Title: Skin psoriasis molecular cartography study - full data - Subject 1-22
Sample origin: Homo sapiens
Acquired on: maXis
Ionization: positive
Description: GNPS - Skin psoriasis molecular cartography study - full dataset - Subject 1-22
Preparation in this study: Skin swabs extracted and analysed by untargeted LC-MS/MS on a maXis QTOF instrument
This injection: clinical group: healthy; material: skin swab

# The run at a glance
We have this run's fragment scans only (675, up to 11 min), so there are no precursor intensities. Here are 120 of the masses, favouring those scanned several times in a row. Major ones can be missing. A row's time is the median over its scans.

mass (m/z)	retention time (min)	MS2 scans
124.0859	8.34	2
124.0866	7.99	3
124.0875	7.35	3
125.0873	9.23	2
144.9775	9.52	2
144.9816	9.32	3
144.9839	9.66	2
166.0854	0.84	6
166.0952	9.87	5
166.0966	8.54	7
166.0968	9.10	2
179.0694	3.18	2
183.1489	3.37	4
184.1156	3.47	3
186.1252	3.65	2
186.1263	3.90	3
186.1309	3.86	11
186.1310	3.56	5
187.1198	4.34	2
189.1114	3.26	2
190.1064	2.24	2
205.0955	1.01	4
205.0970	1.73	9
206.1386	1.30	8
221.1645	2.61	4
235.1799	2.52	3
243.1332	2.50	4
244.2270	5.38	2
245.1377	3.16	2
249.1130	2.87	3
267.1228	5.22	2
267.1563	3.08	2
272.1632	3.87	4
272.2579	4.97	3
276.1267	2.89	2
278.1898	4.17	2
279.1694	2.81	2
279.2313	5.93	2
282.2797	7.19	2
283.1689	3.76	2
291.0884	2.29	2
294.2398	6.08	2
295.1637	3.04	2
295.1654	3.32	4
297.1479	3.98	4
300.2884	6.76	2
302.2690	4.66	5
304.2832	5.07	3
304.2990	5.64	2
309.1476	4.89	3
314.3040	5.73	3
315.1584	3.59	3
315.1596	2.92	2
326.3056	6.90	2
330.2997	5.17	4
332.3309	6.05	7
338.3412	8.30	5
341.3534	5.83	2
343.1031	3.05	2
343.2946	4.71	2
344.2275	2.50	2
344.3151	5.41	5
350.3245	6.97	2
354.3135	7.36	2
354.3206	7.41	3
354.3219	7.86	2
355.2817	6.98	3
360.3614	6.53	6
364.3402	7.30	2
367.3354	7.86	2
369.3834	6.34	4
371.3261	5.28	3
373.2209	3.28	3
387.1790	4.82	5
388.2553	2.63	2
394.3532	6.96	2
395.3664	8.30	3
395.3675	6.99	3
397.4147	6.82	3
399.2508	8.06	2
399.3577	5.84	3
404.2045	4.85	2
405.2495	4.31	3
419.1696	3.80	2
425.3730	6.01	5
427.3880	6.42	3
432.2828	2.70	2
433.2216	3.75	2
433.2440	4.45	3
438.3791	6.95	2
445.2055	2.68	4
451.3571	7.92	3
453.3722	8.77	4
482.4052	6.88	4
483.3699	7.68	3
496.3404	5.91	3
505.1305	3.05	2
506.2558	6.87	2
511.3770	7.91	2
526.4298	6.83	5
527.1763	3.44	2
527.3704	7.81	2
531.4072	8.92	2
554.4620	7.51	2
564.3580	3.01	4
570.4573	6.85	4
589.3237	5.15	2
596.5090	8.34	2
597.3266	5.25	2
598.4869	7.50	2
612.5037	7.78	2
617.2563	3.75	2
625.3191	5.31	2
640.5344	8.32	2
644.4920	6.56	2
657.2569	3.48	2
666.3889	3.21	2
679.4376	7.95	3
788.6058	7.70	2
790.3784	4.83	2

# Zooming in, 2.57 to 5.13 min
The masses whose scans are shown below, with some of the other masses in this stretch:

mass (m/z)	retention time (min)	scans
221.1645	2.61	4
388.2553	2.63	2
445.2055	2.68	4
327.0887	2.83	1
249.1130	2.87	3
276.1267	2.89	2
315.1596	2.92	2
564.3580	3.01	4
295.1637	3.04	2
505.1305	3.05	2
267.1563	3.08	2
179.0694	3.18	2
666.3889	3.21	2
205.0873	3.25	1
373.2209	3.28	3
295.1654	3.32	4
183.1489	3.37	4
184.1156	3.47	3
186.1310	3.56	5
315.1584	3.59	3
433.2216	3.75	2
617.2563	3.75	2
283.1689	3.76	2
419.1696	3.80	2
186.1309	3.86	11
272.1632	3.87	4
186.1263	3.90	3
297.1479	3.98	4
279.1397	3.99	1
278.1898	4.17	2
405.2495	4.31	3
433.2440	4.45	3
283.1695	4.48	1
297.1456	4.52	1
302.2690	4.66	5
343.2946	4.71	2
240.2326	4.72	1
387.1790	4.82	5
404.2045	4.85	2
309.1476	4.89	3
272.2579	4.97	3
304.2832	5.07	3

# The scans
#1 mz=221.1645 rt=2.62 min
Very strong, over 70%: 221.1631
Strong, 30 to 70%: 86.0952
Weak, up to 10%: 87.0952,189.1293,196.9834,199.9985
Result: [M+H]+ of C13H20N2O; best candidate, uncertain: prilocaine, CCCNC(C)C(=O)Nc1ccccc1C. Class: Carboxylic acids and derivatives.
Peak formulas, by exact mass: 86.0952 C5H12N+; 221.1631 C13H21N2O+ (precursor)
Candidates for C13H20N2O [M+H]+, with the chance of each: prilocaine, CCCNC(C)C(=O)Nc1ccccc1C, p=61%; none of these, p=39%

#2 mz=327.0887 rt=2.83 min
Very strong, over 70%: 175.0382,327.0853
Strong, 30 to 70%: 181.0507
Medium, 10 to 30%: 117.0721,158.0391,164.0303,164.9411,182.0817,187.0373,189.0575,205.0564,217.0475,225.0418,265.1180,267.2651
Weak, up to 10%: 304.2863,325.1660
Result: Tentative composition C18H15O6+. This scan alone may not settle the call.

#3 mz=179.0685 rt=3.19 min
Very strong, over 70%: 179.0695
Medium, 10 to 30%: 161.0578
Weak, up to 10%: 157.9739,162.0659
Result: Tentative composition C10H11O3+. This scan alone may not settle the call.

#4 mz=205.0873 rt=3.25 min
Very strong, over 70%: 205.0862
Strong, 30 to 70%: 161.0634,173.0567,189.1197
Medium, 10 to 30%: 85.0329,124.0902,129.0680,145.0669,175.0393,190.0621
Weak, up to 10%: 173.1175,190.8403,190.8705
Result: Ion formula C12H13O3+; adduct and structure open. This scan alone may not settle the call. Some main peaks are unassigned, so the spectrum may be mixed.

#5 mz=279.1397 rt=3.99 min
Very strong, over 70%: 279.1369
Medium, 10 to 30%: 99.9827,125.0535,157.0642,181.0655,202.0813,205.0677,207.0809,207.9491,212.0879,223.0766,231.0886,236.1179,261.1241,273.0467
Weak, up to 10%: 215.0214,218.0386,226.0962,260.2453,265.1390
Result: Tentative composition C19H19O2+. This scan alone may not settle the call.

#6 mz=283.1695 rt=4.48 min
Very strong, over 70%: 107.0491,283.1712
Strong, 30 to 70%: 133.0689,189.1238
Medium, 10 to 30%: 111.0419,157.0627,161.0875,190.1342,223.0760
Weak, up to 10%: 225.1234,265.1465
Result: Ion formula C19H23O2+; adduct and structure open. This scan alone may not settle the call.

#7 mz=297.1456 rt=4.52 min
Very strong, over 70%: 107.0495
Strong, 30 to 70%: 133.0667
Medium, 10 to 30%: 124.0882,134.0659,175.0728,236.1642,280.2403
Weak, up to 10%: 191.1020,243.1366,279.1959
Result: Likely formula C19H20O3 ([M+H]+, ion C19H21O3+). This scan alone may not settle the call.
Peak formulas, by exact mass: 107.0495 C7H7O+; 243.1366 C16H19O2+ (loss of C3H2O)
Candidates for C19H20O3 [M+H]+, with the chance of each: Platyphyllenone, O=C(C=CCCc1ccc(O)cc1)CCc1ccc(O)cc1, p=13%; none of these, p=87%

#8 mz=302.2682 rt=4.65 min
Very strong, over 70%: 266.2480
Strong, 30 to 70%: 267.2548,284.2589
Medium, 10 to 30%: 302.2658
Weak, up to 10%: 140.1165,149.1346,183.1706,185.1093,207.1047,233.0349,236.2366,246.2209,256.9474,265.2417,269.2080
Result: A weak lead: SPB 17:1;O3, C17H35NO3, [M+H]+.
Peak formulas, by exact mass: 236.2366 C16H30N+; 266.2480 C17H32NO+ (loss of 2 H2O); 284.2589 C17H34NO2+ (loss of H2O); 302.2658 C17H36NO3+ (precursor)

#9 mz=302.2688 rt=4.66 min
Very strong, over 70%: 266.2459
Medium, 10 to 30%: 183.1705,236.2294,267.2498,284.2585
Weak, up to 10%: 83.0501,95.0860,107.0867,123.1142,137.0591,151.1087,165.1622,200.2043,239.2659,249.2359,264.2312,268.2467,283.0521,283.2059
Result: Tentative composition C17H36NO3+. This scan alone may not settle the call.
Peak formulas, by exact mass: 83.0501 C5H7O+; 95.0860 C7H11+; 107.0867 C8H11+; 266.2459 C17H32NO+ (loss of 2 H2O); 284.2585 C17H34NO2+ (loss of H2O)
Candidates for C17H35NO3 [M+H]+, with the chance of each: 2-dodecyl-5-(hydroxymethyl)pyrrolidine-3,4-diol, CCCCCCCCCCCCC1NC(CO)C(O)C1O, p=9%; 2-(1-hydroxytridecyl)pyrrolidine-3,4-diol, CCCCCCCCCCCCC(O)C1NCC(O)C1O, p=8%; 2-(hydroxymethyl)-6-undecylpiperidine-3,4-diol, CCCCCCCCCCCC1CC(O)C(O)C(CO)N1, p=6%; none of these, p=77%

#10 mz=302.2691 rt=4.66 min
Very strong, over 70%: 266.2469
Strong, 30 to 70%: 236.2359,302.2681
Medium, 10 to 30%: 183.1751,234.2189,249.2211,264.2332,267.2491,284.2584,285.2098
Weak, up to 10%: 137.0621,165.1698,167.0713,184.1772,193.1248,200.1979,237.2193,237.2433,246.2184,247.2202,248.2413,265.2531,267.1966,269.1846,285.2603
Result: A weak lead: SPB 17:1;O3, C17H35NO3, [M+H]+.
Peak formulas, by exact mass: 183.1751 C12H23O+; 236.2359 C16H30N+; 237.2193 C16H29O+; 249.2211 C17H29O+ (loss of 2 H2O + NH3); 266.2469 C17H32NO+ (loss of 2 H2O); 284.2584 C17H34NO2+ (loss of H2O); 302.2681 C17H36NO3+ (precursor)

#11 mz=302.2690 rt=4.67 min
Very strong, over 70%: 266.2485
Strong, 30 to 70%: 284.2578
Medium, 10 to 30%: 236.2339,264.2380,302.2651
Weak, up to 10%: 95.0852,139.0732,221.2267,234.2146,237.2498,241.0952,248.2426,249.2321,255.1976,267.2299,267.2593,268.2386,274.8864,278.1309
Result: Ion formula C17H36NO3+; adduct and structure open. This scan alone may not settle the call.
Peak formulas, by exact mass: 95.0852 C7H11+; 221.2267 C16H29+; 266.2485 C17H32NO+ (loss of 2 H2O); 267.2299 C17H31O2+ (loss of H2O + NH3); 284.2578 C17H34NO2+ (loss of H2O); 302.2651 C17H36NO3+ (precursor)
Candidates for C17H35NO3 [M+H]+, with the chance of each: 2-dodecyl-5-(hydroxymethyl)pyrrolidine-3,4-diol, CCCCCCCCCCCCC1NC(CO)C(O)C1O, p=12%; 2-(hydroxymethyl)-6-undecylpiperidine-3,4-diol, CCCCCCCCCCCC1CC(O)C(O)C(CO)N1, p=7%; 2-(1-hydroxytridecyl)pyrrolidine-3,4-diol, CCCCCCCCCCCCC(O)C1NCC(O)C1O, p=6%; none of these, p=75%

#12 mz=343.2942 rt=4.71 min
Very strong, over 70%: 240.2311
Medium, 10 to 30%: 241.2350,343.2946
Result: Ion formula C19H39N2O3+; adduct and structure open. Class: Carboxylic acids and derivatives. This scan alone may not settle the call.
Peak formulas, by exact mass: 240.2311 C15H30NO+; 343.2946 C19H39N2O3+ (precursor)

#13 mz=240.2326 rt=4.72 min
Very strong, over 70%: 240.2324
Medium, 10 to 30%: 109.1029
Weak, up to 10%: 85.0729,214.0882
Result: Tentative composition C15H30NO+. This scan alone may not settle the call.

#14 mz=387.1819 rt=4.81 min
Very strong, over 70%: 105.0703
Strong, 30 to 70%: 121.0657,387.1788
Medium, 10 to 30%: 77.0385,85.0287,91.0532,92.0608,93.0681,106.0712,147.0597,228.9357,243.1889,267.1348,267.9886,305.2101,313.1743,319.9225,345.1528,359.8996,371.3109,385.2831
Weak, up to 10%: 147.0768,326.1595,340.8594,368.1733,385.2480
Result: Tentative composition C23H23N4O2+.
Peak formulas, by exact mass: 77.0385 C6H5+; 85.0287 C4H5O2+; 91.0532 C7H7+; 92.0608 C7H8+•; 105.0703 C8H9+; 121.0657 C8H9O+; 267.1348 C16H17N3O+•; 387.1788 C23H23N4O2+ (precursor)
Candidates for C23H22N4O2 [M+H]+, with the chance of each: COc1ccc(CNC(=O)c2ccc3c(c2)nnn3Cc2ccccc2C)cc1, p=12%; COc1ccc(Cn2nnc3cc(C(=O)NCc4ccccc4C)ccc32)cc1, p=4%; none of these, p=84%

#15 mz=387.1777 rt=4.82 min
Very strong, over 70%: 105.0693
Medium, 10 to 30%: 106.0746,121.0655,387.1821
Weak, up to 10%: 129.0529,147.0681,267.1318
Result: Likely formula C22H26O6 ([M+H]+, ion C22H27O6+). This scan alone may not settle the call.
Peak formulas, by exact mass: 105.0693 C8H9+; 121.0655 C8H9O+; 387.1821 C22H27O6+ (precursor)
Candidates for C22H26O6 [M+H]+, with the chance of each: Cc1ccc(C2OC3COC(c4ccc(C)cc4)OC3C(C(O)CO)O2)cc1, p=42%; Cc1ccccc1C1OC2COC(c3ccccc3C)OC2C(C(O)CO)O1, p=6%; Cc1ccc(C2OCC(C3OC(c4ccc(C)cc4)OC3C(O)CO)O2)cc1, p=3%; Cc1ccc(C2OCC(C(O)C(O)C3COC(c4ccc(C)cc4)O3)O2)cc1, p=3%; none of these, p=46%

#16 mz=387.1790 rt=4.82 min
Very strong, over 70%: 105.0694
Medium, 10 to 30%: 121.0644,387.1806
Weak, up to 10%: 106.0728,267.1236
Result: [M+H]+ of C22H26O6; best candidate, uncertain: Cc1ccc(C2OC3COC(c4ccc(C)cc4)OC3C(C(O)CO)O2)cc1.
Peak formulas, by exact mass: 105.0694 C8H9+; 121.0644 C8H9O+; 267.1236 C14H19O5+; 387.1806 C22H27O6+ (precursor)
Candidates for C22H26O6 [M+H]+, with the chance of each: Cc1ccc(C2OC3COC(c4ccc(C)cc4)OC3C(C(O)CO)O2)cc1, p=51%; Cc1ccc(C2OCC(C3OC(c4ccc(C)cc4)OC3C(O)CO)O2)cc1, p=5%; Cc1ccc(C2OCC(C(O)C(O)C3COC(c4ccc(C)cc4)O3)O2)cc1, p=4%; none of these, p=40%

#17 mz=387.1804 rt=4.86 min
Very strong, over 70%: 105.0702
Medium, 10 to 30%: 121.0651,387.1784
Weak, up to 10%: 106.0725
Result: [M+H]+ of C22H26O6; best candidate, uncertain: Cc1ccc(C2OC3COC(c4ccc(C)cc4)OC3C(C(O)CO)O2)cc1.
Peak formulas, by exact mass: 105.0702 C8H9+; 121.0651 C8H9O+; 387.1784 C22H27O6+ (precursor)
Candidates for C22H26O6 [M+H]+, with the chance of each: Cc1ccc(C2OC3COC(c4ccc(C)cc4)OC3C(C(O)CO)O2)cc1, p=51%; Cc1ccc(C2OCC(C3OC(c4ccc(C)cc4)OC3C(O)CO)O2)cc1, p=5%; Cc1ccc(C2OCC(C(O)C(O)C3COC(c4ccc(C)cc4)O3)O2)cc1, p=4%; none of these, p=40%

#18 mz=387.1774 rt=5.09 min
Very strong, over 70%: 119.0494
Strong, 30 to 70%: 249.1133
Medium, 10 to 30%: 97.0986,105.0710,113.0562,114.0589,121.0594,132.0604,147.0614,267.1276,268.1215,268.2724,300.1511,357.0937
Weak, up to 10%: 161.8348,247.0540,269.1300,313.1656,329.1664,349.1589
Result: Tentative composition C22H27O6+. This scan alone may not settle the call.
Peak formulas, by exact mass: 105.0710 C8H9+; 119.0494 C8H7O+; 249.1133 C14H17O4+
Candidates for C22H26O6 [M+H]+, with the chance of each: Cc1ccc(C2OCC(C(O)C(O)C3COC(c4ccc(C)cc4)O3)O2)cc1, p=28%; none of these, p=72%

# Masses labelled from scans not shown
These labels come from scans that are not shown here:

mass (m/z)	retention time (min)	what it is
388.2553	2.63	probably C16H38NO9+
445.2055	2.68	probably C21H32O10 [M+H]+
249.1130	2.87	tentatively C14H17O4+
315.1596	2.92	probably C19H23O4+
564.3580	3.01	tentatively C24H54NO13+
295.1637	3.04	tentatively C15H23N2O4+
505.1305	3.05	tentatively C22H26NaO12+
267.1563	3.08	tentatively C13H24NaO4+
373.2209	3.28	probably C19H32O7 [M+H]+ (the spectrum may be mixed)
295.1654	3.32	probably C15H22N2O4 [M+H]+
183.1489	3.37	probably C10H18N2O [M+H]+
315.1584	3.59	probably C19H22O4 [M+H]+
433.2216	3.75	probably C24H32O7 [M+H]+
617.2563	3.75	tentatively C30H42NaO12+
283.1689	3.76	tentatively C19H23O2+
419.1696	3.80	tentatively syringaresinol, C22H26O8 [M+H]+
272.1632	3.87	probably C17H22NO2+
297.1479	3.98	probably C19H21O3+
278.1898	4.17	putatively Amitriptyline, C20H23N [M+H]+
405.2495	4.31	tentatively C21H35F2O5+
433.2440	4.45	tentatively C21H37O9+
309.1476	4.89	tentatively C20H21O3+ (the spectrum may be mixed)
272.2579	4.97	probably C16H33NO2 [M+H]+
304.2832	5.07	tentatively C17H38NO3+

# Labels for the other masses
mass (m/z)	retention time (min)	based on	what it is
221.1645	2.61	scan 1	tentatively prilocaine, C13H20N2O [M+H]+
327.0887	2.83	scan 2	tentatively C18H15O6+
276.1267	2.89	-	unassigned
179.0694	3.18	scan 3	tentatively C10H11O3+
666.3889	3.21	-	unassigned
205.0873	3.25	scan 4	probably C12H13O3+ (the spectrum may be mixed)
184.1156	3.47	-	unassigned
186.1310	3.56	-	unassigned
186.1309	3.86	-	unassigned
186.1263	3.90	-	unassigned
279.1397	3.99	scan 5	tentatively C19H19O2+
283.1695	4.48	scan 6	probably C19H23O2+
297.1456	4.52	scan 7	probably C19H20O3 [M+H]+
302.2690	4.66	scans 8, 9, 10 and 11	tentatively SPB 17:1;O3, C17H35NO3 [M+H]+
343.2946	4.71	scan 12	probably C19H39N2O3+
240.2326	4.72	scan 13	tentatively C15H30NO+
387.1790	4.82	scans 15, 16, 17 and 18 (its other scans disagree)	tentatively Cc1ccc(C2OC3COC(c4ccc(C)cc4)OC3C(C(O)CO)O2)cc1, C22H26O6 [M+H]+
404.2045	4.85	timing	probably [M+NH4]+ of the molecule that gives 387.1790 (C22H26O6)

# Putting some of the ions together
- At 4.82 min, 2 masses probably come from one molecule, tentatively Cc1ccc(C2OC3COC(c4ccc(C)cc4)OC3C(C(O)CO)O2)cc1 (C22H26O6): 387.1790 [M+H]+ and 404.2045 [M+NH4]+.